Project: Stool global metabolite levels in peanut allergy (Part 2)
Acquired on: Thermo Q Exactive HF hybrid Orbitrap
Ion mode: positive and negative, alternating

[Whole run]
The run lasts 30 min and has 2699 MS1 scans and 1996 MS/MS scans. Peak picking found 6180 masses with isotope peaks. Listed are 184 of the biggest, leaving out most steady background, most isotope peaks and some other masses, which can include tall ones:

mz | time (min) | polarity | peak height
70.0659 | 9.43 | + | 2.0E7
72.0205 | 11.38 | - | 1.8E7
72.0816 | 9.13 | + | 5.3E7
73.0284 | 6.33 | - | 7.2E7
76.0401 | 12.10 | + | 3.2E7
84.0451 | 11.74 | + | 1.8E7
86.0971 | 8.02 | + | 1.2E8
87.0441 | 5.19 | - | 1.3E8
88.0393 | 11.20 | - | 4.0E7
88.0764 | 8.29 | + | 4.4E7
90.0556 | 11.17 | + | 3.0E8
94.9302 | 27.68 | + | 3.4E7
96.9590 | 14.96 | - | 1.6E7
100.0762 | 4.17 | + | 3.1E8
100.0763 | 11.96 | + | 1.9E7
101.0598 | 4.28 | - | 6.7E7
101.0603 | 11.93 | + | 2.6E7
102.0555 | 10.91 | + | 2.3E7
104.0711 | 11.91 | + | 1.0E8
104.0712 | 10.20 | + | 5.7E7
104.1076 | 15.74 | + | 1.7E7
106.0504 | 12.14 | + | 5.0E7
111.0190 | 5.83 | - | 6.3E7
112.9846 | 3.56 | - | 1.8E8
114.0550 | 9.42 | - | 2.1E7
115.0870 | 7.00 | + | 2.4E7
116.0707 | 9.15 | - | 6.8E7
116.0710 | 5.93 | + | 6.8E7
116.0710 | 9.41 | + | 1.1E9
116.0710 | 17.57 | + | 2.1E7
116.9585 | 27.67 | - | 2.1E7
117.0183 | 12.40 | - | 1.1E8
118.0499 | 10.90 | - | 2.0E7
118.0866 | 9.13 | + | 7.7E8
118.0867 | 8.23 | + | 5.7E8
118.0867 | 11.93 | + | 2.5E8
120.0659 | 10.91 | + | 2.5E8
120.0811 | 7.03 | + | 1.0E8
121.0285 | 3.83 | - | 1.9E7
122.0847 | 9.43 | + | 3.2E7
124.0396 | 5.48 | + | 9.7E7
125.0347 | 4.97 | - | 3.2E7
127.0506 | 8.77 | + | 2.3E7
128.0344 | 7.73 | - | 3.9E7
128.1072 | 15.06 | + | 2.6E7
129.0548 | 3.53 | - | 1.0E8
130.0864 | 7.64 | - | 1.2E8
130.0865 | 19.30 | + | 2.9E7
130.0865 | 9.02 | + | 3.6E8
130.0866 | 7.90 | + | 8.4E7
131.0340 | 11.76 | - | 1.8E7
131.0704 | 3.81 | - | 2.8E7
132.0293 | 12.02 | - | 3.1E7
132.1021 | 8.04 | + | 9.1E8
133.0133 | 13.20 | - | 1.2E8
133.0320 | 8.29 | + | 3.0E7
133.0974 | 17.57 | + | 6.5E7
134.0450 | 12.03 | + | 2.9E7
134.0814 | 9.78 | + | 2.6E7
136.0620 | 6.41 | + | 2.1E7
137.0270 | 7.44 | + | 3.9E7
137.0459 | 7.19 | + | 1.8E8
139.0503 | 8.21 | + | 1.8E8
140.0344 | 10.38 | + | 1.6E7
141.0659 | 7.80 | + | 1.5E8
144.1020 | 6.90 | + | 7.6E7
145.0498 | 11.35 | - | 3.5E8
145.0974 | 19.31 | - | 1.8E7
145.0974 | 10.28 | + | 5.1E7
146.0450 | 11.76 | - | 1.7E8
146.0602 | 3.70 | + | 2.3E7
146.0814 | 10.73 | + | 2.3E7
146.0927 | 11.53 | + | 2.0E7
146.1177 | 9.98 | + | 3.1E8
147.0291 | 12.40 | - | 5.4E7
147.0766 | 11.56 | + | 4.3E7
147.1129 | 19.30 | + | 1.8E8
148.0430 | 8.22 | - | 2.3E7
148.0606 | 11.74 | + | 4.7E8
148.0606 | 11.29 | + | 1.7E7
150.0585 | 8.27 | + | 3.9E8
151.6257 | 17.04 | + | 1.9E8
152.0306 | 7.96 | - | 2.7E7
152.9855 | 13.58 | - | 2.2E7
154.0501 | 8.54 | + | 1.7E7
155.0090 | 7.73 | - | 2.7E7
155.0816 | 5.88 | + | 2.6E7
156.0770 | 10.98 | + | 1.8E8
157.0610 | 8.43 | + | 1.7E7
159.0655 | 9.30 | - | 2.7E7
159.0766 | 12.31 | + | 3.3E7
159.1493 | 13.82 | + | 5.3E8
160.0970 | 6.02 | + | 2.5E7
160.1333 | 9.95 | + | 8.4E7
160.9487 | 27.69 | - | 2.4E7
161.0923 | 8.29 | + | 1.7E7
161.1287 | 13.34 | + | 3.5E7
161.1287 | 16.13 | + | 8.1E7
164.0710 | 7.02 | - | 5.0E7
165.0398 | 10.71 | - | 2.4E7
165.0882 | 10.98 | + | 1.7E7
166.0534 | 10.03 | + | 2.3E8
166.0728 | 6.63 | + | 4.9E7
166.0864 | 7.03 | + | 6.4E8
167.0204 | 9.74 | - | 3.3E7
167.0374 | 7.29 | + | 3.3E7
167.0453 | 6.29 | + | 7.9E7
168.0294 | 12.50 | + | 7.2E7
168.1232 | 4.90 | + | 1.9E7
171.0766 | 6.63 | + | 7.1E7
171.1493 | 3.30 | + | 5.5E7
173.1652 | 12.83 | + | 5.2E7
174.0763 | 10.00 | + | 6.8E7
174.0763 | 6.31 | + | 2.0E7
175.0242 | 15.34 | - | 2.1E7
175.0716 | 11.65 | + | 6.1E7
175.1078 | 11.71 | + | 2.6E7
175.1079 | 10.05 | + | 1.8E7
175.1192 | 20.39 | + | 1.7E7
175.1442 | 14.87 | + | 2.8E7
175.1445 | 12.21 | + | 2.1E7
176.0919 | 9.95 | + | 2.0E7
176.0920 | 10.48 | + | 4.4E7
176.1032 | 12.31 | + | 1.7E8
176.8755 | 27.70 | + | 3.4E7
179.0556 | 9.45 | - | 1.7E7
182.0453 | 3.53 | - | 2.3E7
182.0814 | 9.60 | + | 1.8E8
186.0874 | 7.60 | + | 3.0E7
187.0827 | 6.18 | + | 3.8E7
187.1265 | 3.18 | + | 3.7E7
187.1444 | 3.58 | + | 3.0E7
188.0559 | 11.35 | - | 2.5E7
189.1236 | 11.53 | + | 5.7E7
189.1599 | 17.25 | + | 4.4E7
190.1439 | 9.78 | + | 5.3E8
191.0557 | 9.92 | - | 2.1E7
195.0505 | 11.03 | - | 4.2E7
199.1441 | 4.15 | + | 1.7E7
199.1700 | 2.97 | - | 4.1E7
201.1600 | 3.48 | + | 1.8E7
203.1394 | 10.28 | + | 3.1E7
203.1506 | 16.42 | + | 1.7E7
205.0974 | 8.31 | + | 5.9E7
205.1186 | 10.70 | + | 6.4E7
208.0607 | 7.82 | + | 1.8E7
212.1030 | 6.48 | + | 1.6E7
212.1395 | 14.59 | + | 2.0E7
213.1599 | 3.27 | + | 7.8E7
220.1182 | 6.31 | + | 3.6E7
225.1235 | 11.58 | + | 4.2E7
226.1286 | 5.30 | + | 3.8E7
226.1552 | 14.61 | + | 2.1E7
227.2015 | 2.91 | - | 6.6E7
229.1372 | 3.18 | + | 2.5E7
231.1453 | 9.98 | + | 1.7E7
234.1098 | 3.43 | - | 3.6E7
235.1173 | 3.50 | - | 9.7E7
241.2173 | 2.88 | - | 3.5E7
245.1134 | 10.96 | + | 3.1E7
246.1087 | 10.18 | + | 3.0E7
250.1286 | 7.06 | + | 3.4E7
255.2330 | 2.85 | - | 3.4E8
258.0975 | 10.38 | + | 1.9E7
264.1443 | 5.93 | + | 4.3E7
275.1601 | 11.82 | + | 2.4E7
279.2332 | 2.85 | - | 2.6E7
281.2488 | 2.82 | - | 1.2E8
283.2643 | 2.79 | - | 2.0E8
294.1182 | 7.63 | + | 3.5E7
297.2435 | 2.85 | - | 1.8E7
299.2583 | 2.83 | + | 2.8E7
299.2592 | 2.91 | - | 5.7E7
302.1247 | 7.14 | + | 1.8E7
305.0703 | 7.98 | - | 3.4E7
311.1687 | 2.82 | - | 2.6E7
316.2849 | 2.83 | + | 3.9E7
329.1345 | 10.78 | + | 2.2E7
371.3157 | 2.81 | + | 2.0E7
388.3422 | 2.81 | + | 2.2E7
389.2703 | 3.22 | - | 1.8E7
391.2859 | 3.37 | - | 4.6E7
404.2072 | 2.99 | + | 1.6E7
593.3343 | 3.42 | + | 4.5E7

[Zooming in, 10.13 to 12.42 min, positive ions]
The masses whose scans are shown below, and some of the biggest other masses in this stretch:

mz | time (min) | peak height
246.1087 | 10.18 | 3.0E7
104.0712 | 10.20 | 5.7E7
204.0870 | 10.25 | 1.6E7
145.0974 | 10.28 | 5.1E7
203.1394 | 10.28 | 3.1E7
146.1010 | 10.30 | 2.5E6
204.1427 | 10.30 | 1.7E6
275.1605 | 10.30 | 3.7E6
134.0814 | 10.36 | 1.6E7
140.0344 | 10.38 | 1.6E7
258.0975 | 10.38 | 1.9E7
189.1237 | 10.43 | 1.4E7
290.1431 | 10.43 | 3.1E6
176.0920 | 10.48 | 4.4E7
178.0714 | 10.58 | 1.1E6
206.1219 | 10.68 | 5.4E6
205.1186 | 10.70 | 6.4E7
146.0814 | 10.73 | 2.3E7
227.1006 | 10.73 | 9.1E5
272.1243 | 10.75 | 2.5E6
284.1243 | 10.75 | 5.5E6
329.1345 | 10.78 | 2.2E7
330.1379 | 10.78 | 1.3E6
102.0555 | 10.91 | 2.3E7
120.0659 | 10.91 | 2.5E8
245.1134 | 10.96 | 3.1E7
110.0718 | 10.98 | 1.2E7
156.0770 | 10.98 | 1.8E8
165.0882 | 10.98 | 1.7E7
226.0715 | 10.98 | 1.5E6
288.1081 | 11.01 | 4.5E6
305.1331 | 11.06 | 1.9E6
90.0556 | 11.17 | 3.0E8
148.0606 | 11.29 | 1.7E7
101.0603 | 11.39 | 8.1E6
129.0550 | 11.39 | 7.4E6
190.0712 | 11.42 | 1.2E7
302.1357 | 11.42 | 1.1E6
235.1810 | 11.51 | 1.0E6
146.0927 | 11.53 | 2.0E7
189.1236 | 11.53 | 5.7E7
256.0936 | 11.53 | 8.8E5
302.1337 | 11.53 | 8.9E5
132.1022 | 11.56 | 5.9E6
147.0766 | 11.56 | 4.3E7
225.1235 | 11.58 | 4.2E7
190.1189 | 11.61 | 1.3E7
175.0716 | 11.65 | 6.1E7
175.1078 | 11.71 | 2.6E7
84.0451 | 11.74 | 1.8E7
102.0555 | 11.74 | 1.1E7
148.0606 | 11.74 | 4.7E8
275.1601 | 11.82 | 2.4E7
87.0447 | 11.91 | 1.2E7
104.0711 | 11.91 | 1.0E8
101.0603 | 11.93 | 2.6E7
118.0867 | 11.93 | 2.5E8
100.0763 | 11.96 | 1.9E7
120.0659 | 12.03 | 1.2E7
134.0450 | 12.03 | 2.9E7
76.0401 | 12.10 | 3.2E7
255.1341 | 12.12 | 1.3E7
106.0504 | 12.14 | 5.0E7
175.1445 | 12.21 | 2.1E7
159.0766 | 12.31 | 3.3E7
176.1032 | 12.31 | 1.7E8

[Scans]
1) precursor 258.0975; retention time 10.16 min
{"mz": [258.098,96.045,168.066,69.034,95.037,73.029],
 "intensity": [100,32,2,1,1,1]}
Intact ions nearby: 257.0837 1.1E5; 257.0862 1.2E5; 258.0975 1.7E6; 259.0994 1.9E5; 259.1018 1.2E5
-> Ion formula probably C11H16NO6+. Another ion of the same compound would help confirm this.
Annotated peaks:
258.098 precursor
168.066 C8H10NO3+ (C3H6O3 lost)
96.045 C5H6NO+

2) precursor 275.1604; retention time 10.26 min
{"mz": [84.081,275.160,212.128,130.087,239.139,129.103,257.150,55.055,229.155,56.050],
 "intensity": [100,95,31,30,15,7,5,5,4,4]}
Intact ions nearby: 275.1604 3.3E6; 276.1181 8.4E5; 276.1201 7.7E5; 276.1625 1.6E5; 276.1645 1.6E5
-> Ion C12H23N2O5+, likely [M+H]+ of C12H22N2O5; structure open. Likely class: Carboxylic acids and derivatives.
Annotated peaks:
275.160 precursor
257.150 C12H21N2O4+ (H2O lost)
239.139 C12H19N2O3+ (2 H2O lost)
229.155 C11H21N2O3+ (CH2O2 lost)
212.128 C11H18NO3+ (CH5NO2 lost)
130.087 C6H12NO2+
129.103 C6H13N2O+
84.081 C5H10N+
56.050 C3H6N+
55.055 C4H7+

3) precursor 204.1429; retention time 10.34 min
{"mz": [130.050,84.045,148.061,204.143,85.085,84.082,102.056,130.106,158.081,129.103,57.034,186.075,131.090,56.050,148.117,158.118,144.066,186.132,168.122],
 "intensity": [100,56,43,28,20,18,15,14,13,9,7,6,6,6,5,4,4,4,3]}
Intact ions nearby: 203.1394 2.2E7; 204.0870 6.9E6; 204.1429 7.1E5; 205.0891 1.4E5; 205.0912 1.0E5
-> Small ions: 84.082 C5H10N+, 57.034 C3H5O+, 56.050 C3H6N+. Often a marker: 84.082 (lysine or pipecolate immonium); isomers are possible. The spectrum may be mixed.

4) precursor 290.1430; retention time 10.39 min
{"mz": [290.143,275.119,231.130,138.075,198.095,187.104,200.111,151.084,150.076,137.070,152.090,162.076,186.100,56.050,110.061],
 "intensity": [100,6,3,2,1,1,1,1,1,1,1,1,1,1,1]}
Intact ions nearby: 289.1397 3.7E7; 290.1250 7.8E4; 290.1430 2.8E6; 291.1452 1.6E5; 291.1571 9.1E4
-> Small ions: 110.061 C6H8NO+, 56.050 C3H6N+.

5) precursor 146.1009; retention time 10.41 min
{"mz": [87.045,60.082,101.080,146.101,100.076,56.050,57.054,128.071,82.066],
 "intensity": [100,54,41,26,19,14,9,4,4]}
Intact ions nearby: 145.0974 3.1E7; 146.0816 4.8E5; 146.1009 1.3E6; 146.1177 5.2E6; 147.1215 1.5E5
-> Precursor loses CH3NO to 101.080. Small ions: 60.082 C3H10N+, 56.050 C3H6N+. The spectrum may be mixed.

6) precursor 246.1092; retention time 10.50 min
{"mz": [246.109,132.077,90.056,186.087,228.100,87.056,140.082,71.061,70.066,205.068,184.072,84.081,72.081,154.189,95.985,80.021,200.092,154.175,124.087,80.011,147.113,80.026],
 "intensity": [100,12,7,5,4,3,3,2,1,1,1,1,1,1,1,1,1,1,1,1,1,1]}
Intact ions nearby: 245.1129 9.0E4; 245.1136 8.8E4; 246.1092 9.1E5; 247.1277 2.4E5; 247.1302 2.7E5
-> Ion formula probably C9H16N3O5+.
Annotated peaks:
246.109 precursor
186.087 C7H12N3O3+ (C2H4O2 lost)
184.072 C7H10N3O3+ (C2H6O2 lost)
147.113 C6H15N2O2+ (C3HNO3 lost)
140.082 C6H10N3O+
132.077 C4H10N3O2+
124.087 C6H10N3+
90.056 C3H8NO2+
87.056 C3H7N2O+
84.081 C5H10N+
72.081 C4H10N+
71.061 C3H7N2+
70.066 C4H8N+
Structure candidates for C9H15N3O5 [M+H]+, most likely first:
18% CN(CC(=O)O)C(=N)NCCCC(=O)C(=O)O (in silico)
82% none of these

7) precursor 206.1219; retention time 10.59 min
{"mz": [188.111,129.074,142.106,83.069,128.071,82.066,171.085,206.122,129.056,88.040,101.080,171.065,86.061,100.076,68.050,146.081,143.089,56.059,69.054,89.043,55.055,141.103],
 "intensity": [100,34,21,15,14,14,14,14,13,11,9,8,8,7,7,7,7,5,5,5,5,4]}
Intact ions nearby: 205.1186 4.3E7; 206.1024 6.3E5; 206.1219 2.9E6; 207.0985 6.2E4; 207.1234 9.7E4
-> The ion is C8H17N2O4+. The selected precursor is its M+1 isotope peak.

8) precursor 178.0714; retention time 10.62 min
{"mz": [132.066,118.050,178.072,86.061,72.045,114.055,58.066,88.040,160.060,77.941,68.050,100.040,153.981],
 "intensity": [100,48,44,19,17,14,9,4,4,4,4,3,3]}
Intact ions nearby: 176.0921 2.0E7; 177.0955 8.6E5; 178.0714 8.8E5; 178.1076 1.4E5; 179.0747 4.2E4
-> Ion C6H12NO5+, likely [M+H]+ of C6H11NO5; structure open. Likely class: Carboxylic acids and derivatives.
Annotated peaks:
178.072 precursor
132.066 C5H10NO3+ (CH2O2 lost)
118.050 C4H8NO3+ (C2H4O2 lost)
114.055 C5H8NO2+ (CH2O2 + H2O lost)
88.040 C3H6NO2+ (C3H6O3 lost)
86.061 C4H8NO+ (C2H4O4 lost)
72.045 C3H6NO+
58.066 C3H8N+
Structure candidates for C6H11NO5 [M+H]+, most likely first:
35% 2-(carboxymethylamino)-3-hydroxybutanoic acid, CC(O)C(NCC(=O)O)C(=O)O
6% CNC(CC(O)C(=O)O)C(=O)O (in silico)
59% none of these

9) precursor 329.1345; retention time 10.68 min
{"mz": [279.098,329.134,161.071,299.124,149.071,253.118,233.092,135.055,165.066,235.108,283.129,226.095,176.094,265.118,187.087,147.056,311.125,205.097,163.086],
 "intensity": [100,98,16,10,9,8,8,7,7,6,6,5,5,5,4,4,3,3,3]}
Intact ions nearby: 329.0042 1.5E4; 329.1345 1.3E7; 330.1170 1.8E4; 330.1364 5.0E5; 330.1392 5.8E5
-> Ion C14H21N2O7+, likely [M+H]+ of C14H20N2O7; structure open.
Annotated peaks:
329.134 precursor
299.124 C13H19N2O6+ (CH2O lost)
283.129 C13H19N2O5+ (CH2O2 lost)
279.098 C13H15N2O5+
265.118 C13H17N2O4+ (CH2O2 + H2O lost)
253.118 C12H17N2O4+ (C2H4O3 lost)
235.108 C12H15N2O3+ (C2H6O4 lost)
233.092 C12H13N2O3+
187.087 C11H11N2O+
165.066 C8H9N2O2+
161.071 C9H9N2O+
149.071 C8H9N2O+
147.056 C8H7N2O+
135.055 C7H7N2O+
Structure candidates for C14H20N2O7 [M+H]+, most likely first:
21% CC=C(NC1=C(OC)C(=NCC(=O)O)CC(O)(CO)C1)C(=O)O
7% COC1=C(NC(C(=O)O)C(C)O)C=C(CO)CC1=NCC(=O)O (in silico)
72% none of these

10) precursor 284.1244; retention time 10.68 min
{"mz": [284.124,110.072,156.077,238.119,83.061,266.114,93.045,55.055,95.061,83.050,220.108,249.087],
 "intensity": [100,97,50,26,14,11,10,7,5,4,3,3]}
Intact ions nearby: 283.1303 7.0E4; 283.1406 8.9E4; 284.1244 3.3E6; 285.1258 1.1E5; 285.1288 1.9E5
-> Level 3: related to the [M+H]+ ion of C4:0 N-Acyl Histidine, CCCC(=O)NC(Cc1c[nH]cn1)C(=O)O, with +C2H2O2 (+58.0055 Da). Likely C12H17N3O5, observed as [M+H]+.
Annotated peaks:
284.124 precursor
266.114 C12H16N3O4+ (H2O lost)
238.119 C11H16N3O3+ (CH2O2 lost)
156.077 C6H10N3O2+
110.072 C5H8N3+
95.061 C5H7N2+
93.045 C5H5N2+
83.061 C4H7N2+

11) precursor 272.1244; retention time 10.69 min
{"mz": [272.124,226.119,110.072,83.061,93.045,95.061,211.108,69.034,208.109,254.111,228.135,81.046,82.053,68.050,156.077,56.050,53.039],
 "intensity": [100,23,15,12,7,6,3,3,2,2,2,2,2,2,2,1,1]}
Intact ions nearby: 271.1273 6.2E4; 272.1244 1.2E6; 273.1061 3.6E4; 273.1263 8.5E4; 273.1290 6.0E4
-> The ion is C11H18N3O5+. Likely class: Carboxylic acids and derivatives.
Annotated peaks:
272.124 precursor
228.135 C10H18N3O3+ (CO2 lost)
226.119 C10H16N3O3+ (CH2O2 lost)
211.108 C10H15N2O3+ (CH3NO2 lost)
208.109 C10H14N3O2+ (CH2O2 + H2O lost)
156.077 C6H10N3O2+
110.072 C5H8N3+
95.061 C5H7N2+
93.045 C5H5N2+
83.061 C4H7N2+
81.046 C4H5N2+
69.034 C4H5O+
68.050 C4H6N+

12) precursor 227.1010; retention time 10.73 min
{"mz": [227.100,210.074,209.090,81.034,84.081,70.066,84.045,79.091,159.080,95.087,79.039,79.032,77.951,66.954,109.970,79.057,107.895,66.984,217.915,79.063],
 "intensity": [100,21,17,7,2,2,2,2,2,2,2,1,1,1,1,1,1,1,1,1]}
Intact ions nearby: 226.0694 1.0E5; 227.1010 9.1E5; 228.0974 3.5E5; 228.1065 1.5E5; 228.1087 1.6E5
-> Ion C8H16N2NaO4+, likely [M+Na]+ of C8H16N2O4; structure open. Likely class: Carboxylic acids and derivatives. Another ion of the same compound would help confirm this.
Annotated peaks:
227.100 precursor
210.074 C8H13NNaO4+ (NH3 lost)
209.090 C8H14N2NaO3+ (H2O lost)
84.081 C5H10N+
84.045 C4H6NO+
81.034 C5H5O+
79.039 C2H7O3+
70.066 C4H8N+

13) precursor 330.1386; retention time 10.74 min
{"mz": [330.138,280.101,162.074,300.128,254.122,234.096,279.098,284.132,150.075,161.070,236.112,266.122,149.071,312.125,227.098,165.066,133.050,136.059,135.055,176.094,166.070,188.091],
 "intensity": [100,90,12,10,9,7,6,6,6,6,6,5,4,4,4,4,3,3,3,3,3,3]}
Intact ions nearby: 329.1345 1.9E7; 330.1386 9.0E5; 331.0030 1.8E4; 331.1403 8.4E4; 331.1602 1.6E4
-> The ion is C14H21N2O7+. The selected precursor is its M+1 isotope peak.

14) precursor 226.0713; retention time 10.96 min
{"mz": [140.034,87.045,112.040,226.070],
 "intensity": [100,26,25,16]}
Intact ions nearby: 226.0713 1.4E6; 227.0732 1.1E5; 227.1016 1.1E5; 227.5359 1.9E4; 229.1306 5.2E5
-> Ion C10H12NO5+, likely [M+H]+ of C10H11NO5; structure open. Likely class: Pyridines and derivatives.
Annotated peaks:
226.070 precursor
140.034 C6H6NO3+ (C4H6O2 lost)
112.040 C5H6NO2+
87.045 C4H7O2+
Structure candidates for C10H11NO5 [M+H]+, most likely first:
14% O=C(O)CCCOC(=O)c1cccnc1O (in silico)
86% none of these

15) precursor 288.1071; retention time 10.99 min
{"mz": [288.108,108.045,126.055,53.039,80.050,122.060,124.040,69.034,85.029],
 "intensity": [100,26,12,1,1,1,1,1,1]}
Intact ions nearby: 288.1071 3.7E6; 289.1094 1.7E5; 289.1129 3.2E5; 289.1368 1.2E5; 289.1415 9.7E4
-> Ion C12H18NO7+, likely [M+H]+ of C12H17NO7; structure open.
Annotated peaks:
288.108 precursor
126.055 C6H8NO2+
124.040 C6H6NO2+
122.060 C7H8NO+
108.045 C6H6NO+
80.050 C5H6N+
53.039 C4H5+

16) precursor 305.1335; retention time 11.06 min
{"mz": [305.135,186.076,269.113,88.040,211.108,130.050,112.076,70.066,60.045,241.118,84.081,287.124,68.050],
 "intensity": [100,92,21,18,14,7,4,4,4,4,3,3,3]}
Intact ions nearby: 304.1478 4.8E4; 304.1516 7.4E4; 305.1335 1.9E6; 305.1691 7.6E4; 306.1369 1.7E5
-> Ion C12H21N2O7+, likely [M+H]+ of C12H20N2O7; structure open. Likely class: Carboxylic acids and derivatives.
Annotated peaks:
305.135 precursor
269.113 C12H17N2O5+ (2 H2O lost)
241.118 C11H17N2O4+ (CH2O2 + H2O lost)
211.108 C10H15N2O3+ (C2H6O4 lost)
186.076 C8H12NO4+
130.050 C5H8NO3+
112.076 C6H10NO+
88.040 C3H6NO2+
70.066 C4H8N+
60.045 C2H6NO+

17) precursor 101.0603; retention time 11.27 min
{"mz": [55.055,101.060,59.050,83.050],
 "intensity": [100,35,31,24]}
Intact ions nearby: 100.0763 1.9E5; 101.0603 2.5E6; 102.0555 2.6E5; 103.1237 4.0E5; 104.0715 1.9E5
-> The ion is C5H9O2+. Likely class: Lactones. Possibly formed in the source.
Annotated peaks:
101.060 precursor
83.050 C5H7O+ (H2O lost)
59.050 C3H7O+ (C2H2O lost)
55.055 C4H7+ (CH2O2 lost)

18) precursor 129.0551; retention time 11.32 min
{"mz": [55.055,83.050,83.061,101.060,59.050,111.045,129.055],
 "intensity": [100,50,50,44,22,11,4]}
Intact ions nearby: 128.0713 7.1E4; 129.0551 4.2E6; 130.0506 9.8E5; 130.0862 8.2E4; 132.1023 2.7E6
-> Ion C6H9O3+, likely [M+H]+ of C6H8O3; structure open. Likely class: Lactones.
Annotated peaks:
129.055 precursor
111.045 C6H7O2+ (H2O lost)
101.060 C5H9O2+ (CO lost)
83.050 C5H7O+ (CH2O2 lost)
59.050 C3H7O+ (C3H2O2 lost)
55.055 C4H7+ (C2H2O3 lost)
Structure candidates for C6H8O3 [M+H]+, most likely first:
14% Oxepane-2,7-dione, O=C1CCCCC(=O)O1
86% none of these

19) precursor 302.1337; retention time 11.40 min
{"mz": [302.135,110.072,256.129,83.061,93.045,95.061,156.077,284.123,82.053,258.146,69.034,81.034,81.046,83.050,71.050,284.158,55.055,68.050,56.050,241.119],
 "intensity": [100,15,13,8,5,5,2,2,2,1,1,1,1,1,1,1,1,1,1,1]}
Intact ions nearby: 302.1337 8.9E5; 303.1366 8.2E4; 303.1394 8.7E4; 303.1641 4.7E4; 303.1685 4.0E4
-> Ion C12H20N3O6+, likely [M+H]+ of C12H19N3O6; structure open. Likely class: Carboxylic acids and derivatives.
Annotated peaks:
302.135 precursor
284.123 C12H18N3O5+ (H2O lost)
258.146 C11H20N3O4+ (CO2 lost)
256.129 C11H18N3O4+ (CH2O2 lost)
156.077 C6H10N3O2+
110.072 C5H8N3+
95.061 C5H7N2+
93.045 C5H5N2+
83.061 C4H7N2+
83.050 C5H7O+
81.046 C4H5N2+
81.034 C5H5O+
71.050 C4H7O+
69.034 C4H5O+
55.055 C4H7+

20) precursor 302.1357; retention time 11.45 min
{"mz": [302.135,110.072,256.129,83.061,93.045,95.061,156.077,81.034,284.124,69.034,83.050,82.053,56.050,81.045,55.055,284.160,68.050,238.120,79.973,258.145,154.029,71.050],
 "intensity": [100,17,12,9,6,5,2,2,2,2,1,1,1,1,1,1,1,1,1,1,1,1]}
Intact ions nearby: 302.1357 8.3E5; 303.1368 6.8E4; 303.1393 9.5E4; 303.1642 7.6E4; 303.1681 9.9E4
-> Ion C12H20N3O6+, likely [M+H]+ of C12H19N3O6; structure open. Likely class: Carboxylic acids and derivatives.
Annotated peaks:
302.135 precursor
284.124 C12H18N3O5+ (H2O lost)
256.129 C11H18N3O4+ (CH2O2 lost)
156.077 C6H10N3O2+
110.072 C5H8N3+
95.061 C5H7N2+
93.045 C5H5N2+
83.061 C4H7N2+
83.050 C5H7O+
81.045 C4H5N2+
81.034 C5H5O+
69.034 C4H5O+
56.050 C3H6N+
55.055 C4H7+

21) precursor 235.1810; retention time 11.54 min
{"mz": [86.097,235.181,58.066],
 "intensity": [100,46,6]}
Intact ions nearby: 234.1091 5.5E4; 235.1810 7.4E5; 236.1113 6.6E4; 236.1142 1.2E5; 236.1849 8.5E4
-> Ion C14H23N2O+, likely [M+H]+ of C14H22N2O; structure open.
Annotated peaks:
235.181 precursor
86.097 C5H12N+
58.066 C3H8N+

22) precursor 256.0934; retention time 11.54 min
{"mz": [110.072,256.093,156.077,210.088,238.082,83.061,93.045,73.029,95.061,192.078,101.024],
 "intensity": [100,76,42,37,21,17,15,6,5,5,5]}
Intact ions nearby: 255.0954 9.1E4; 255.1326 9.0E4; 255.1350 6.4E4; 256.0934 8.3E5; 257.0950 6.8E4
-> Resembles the [M+H]+ spectrum of N-Acetylhistidine (CC(=O)NC(Cc1cnc[nH]1)C(=O)O, m/z 198.0873); the precursor differs by +C2H2O2. So [M+H]+ of C10H13N3O5.
Annotated peaks:
256.093 precursor
238.082 C10H12N3O4+ (H2O lost)
210.088 C9H12N3O3+ (CH2O2 lost)
192.078 C9H10N3O2+ (CH2O2 + H2O lost)
156.077 C6H10N3O2+
110.072 C5H8N3+
101.024 C4H5O3+
95.061 C5H7N2+
93.045 C5H5N2+
83.061 C4H7N2+

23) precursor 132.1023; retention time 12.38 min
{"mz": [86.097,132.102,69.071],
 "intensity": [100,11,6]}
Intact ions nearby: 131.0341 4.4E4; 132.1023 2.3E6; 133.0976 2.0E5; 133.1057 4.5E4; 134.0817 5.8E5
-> Ion C6H14NO2+, likely [M+H]+ of C6H13NO2; structure open. Likely class: Carboxylic acids and derivatives.
Annotated peaks:
132.102 precursor
86.097 C5H12N+ (CH2O2 lost)
69.071 C5H9+ (CH5NO2 lost)

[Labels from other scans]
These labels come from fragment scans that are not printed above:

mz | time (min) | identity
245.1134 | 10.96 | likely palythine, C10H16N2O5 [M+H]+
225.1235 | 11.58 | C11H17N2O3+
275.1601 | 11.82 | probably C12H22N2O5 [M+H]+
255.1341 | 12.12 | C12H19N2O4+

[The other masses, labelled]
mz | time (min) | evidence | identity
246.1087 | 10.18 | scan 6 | tentatively C9H16N3O5+
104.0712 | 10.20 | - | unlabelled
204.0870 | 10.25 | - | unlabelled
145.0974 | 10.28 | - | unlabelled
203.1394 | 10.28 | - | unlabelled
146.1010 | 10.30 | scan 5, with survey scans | probably an isotope peak of 145.0974
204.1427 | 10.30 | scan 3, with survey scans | probably an isotope peak of 203.1394
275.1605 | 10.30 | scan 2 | probably C12H22N2O5 [M+H]+
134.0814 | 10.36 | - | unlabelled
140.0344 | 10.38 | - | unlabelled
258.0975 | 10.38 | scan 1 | tentatively C11H16NO6+
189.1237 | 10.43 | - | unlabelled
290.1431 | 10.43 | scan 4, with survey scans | probably an isotope peak of 289.1396
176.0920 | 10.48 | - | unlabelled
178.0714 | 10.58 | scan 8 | probably C6H11NO5 [M+H]+
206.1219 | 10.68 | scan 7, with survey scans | probably an isotope peak of 205.1186
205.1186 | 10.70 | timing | probably [M+H]+ of the molecule that gives 227.1006 (C8H16N2O4)
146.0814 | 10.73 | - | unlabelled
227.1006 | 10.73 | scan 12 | probably C8H16N2O4 [M+Na]+
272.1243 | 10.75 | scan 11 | C11H18N3O5+
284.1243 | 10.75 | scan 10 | probably C12H17N3O5 [M+H]+
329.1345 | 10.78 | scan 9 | probably C14H20N2O7 [M+H]+
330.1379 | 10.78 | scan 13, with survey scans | probably an isotope peak of 329.1345
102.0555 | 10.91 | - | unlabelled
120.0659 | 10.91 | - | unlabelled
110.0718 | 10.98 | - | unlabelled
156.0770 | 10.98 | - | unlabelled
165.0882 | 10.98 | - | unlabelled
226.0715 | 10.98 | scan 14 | probably C10H11NO5 [M+H]+
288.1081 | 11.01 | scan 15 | probably C12H17NO7 [M+H]+
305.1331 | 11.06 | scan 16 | probably C12H20N2O7 [M+H]+
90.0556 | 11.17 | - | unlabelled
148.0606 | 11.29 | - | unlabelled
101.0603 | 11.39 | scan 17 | C5H9O2+
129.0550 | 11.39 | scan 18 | probably C6H8O3 [M+H]+
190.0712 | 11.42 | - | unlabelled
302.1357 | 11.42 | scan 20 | probably C12H19N3O6 [M+H]+
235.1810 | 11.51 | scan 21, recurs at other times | probably C14H22N2O [M+H]+ (perhaps background, or a peak's tail)
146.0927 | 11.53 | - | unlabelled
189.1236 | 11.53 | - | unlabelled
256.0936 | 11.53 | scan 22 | probably C10H13N3O5 [M+H]+
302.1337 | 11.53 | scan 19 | probably C12H19N3O6 [M+H]+
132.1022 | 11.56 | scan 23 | probably C6H13NO2 [M+H]+
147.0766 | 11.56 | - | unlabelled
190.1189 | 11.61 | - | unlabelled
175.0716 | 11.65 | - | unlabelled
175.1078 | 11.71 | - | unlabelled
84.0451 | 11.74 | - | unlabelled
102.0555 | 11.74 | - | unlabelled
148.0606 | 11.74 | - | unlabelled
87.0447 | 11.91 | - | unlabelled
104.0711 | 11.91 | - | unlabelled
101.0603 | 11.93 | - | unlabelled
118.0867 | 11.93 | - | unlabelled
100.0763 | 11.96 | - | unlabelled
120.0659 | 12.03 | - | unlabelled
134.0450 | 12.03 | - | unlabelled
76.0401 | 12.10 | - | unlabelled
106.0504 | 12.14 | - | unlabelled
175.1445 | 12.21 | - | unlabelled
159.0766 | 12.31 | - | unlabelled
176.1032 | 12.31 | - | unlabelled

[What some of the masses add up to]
- At 10.73 min, 2 masses probably come from one molecule, C8H16N2O4: 227.1006 [M+Na]+ and 205.1186 [M+H]+.